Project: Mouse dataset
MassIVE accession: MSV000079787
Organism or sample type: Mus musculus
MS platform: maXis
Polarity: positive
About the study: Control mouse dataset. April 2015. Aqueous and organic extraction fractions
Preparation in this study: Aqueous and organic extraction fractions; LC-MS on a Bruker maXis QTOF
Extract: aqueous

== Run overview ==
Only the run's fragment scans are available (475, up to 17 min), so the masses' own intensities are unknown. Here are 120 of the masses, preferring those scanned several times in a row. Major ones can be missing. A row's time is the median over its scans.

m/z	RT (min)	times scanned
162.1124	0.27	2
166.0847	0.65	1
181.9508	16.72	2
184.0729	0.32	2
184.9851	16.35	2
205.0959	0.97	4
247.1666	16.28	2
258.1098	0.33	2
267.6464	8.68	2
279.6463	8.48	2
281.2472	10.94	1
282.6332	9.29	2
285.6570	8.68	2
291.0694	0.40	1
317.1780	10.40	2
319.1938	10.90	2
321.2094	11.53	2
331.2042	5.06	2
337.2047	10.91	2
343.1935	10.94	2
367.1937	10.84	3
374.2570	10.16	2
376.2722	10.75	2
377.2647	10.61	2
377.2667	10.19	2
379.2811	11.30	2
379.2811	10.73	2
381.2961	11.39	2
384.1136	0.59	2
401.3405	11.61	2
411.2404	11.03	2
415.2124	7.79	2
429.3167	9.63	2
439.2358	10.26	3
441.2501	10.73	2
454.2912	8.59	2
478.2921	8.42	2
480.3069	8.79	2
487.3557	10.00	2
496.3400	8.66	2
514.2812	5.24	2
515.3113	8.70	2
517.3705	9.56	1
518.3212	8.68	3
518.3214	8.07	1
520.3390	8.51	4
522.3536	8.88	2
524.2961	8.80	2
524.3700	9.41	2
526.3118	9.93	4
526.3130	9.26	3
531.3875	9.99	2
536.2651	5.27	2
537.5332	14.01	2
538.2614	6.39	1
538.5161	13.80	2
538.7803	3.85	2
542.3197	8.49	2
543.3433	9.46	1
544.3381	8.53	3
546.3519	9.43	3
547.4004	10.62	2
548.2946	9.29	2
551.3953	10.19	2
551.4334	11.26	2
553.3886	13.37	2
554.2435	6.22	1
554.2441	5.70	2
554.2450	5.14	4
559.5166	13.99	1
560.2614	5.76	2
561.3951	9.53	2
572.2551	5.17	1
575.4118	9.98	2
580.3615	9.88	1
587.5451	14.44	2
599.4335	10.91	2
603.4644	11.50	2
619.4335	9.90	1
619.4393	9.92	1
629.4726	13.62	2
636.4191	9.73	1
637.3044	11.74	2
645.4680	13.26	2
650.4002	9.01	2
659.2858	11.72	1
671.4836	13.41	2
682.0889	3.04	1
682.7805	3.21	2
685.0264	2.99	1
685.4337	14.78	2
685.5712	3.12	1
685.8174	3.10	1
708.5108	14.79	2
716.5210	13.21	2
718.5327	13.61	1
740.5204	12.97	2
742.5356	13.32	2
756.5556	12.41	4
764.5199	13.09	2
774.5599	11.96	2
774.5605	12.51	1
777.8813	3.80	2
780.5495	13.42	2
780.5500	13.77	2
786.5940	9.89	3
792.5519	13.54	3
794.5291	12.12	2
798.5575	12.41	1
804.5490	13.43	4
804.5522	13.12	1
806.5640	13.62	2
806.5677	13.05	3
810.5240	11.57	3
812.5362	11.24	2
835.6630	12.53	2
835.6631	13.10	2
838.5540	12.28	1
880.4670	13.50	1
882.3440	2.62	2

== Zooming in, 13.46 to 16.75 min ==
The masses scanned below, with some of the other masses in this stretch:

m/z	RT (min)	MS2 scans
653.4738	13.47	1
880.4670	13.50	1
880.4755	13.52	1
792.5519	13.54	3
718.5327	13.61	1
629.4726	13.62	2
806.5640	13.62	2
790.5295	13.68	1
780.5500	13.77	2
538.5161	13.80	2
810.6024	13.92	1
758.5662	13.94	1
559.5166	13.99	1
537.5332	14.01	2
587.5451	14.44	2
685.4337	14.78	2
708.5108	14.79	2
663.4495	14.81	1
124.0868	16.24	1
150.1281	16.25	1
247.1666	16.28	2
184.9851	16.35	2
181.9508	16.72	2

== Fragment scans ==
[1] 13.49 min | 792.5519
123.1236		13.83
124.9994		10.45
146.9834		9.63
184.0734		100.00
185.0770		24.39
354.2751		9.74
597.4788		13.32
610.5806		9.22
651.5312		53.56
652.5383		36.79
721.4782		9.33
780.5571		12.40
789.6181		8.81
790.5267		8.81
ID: Best ion formula, uncertain: C45H79NO8P+. Estimated probability 0.80.
Fragment ions: 721.4782 = C41H70O8P+ (C4H9N lost); 652.5383 = C39H75NO4P+ (C6H4O4 lost); 146.9834 = C4H4O4P+; 124.9994 = C2H6O4P+

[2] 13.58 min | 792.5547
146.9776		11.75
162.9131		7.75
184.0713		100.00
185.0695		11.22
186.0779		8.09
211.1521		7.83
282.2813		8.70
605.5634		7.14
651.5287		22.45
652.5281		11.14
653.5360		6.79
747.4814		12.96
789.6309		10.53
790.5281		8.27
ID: Best ion formula, uncertain: C45H79NO8P+. Estimated probability 0.89.
Fragment ions: 605.5634 = C43H73O+ (C2H6NO7P lost)

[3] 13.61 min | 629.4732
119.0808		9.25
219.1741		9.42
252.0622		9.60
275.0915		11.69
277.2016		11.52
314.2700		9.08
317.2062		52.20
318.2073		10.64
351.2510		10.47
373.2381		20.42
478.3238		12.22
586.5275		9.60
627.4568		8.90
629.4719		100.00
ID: Best ion formula, uncertain: C37H66NaO6+.

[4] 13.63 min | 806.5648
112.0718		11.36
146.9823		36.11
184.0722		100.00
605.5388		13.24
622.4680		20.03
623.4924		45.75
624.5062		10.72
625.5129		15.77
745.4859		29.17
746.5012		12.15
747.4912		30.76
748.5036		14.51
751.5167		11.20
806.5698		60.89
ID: Likely formula C46H80NO8P ([M+H]+, ion C46H81NO8P+). Estimated probability 0.74.
Fragment ions: 806.5698 = C46H81NO8P+ precursor; 751.5167 = C42H74NO8P+•; 748.5036 = C43H73O8P+•; 747.4912 = C43H72O8P+ (C3H9N lost)

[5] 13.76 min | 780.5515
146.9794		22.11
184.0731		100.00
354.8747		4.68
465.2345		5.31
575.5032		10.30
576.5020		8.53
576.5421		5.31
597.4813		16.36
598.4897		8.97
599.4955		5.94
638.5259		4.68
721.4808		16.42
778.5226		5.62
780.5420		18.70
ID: Best ion formula, uncertain: C42H80NNaO8P+. Estimated probability 0.62.
Fragment ions: 780.5420 = C42H80NNaO8P+ precursor; 721.4808 = C39H71NaO8P+ (C3H9N lost); 465.2345 = C23H39NaO6P+

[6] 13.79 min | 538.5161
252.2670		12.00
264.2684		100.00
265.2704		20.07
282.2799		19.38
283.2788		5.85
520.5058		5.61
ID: Level 3: Cer 18:1;O2/16:0 | C34H67NO3 | [M+H]+. Double-bond positions are not determined.
Fragment ions: 520.5058 = C34H66NO2+ (H2O lost); 282.2799 = C18H36NO+; 264.2684 = C18H34N+; 252.2670 = C17H34N+

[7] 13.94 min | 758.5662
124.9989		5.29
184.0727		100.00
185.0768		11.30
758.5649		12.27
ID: PC 34:2, C42H80NO8P, [M+H]+; phosphatidylcholine by its class-specific fragments.
Fragment ions: 758.5649 = C42H81NO8P+ precursor; 124.9989 = C2H6O4P+

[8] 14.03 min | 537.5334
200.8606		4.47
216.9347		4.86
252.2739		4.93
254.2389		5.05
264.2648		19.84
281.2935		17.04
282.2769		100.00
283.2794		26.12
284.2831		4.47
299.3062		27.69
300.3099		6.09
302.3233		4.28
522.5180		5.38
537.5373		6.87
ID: Likely formula C34H68N2O2 ([M+H]+, ion C34H69N2O2+). This scan alone may not settle the call. Estimated probability 0.72.
Fragment ions: 537.5373 = C34H69N2O2+ precursor; 299.3062 = C18H39N2O+; 282.2769 = C18H36NO+; 281.2935 = C18H37N2+
Possible structures for C34H68N2O2 [M+H]+ (probability): 0.26 N-[2-(hexadecanoylamino)ethyl]hexadecanamide, CCCCCCCCCCCCCCCC(=O)NCCNC(=O)CCCCCCCCCCCCCCC; 0.03 2-hexyl-N-[2-(2-hexyldecanoylamino)ethyl]decanamide, CCCCCCCCC(CCCCCC)C(=O)NCCNC(=O)C(CCCCCC)CCCCCCCC; 0.71 not listed

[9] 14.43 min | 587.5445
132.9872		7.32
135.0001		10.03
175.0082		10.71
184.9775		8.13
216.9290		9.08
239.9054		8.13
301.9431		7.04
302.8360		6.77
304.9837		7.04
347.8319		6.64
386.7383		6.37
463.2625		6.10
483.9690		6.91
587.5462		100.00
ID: Best ion formula, uncertain: C36H72N2NaO2+. Another ion of the same compound would help confirm this.

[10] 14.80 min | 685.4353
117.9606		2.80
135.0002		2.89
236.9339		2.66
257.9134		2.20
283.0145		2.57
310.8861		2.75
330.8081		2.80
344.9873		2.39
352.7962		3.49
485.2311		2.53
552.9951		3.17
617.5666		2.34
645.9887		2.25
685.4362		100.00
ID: The ion is C42H63NaO4P+. Another ion of the same compound would help confirm this.

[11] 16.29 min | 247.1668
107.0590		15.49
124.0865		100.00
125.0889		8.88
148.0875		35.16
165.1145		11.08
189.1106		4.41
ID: Best ion formula, uncertain: C12H19N6+. Estimated probability 0.74.
Fragment ions: 148.0875 = C8H10N3+ (C4H9N3 lost); 124.0865 = C6H10N3+ (C6H9N3 lost); 107.0590 = C6H7N2+ (C6H12N4 lost)

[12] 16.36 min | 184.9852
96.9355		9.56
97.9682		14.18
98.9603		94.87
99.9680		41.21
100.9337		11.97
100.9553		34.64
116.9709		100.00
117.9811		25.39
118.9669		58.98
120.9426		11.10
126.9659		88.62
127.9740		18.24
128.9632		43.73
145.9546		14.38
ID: Likely inorganic or metal-containing ion. Estimated probability 0.80.

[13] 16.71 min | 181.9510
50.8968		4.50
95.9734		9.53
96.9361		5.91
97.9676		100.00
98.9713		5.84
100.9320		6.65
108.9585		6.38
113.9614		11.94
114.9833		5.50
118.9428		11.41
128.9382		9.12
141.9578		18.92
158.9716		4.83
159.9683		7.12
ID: Likely inorganic or metal-containing ion. Estimated probability 0.80.

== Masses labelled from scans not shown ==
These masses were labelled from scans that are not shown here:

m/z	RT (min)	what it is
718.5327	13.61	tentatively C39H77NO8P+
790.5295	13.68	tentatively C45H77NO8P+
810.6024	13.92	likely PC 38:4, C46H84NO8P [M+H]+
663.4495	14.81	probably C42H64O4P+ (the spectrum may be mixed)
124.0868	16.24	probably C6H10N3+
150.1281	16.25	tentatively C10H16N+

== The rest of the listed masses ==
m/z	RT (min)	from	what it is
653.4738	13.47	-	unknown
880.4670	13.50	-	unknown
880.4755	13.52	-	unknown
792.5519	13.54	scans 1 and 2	tentatively C45H79NO8P+
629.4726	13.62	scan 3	tentatively C37H66NaO6+
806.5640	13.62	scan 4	probably C46H80NO8P [M+H]+
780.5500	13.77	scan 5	tentatively C42H80NNaO8P+
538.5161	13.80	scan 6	Cer 18:1;O2/16:0, C34H67NO3 [M+H]+
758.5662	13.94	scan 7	PC 34:2, C42H80NO8P [M+H]+
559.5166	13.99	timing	probably [M+Na]+ of the molecule that gives 537.5332 (C34H68N2O2)
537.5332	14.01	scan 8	probably C34H68N2O2 [M+H]+
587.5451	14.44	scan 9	tentatively C36H72N2NaO2+
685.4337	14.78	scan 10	probably C42H63NaO4P+
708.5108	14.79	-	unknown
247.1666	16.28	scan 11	tentatively C12H19N6+
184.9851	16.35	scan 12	probably an inorganic or metal-containing ion
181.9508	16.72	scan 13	probably an inorganic or metal-containing ion

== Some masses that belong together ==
- At 14.01 min, 2 masses probably come from one molecule, C34H68N2O2: 537.5332 [M+H]+ and 559.5166 [M+Na]+.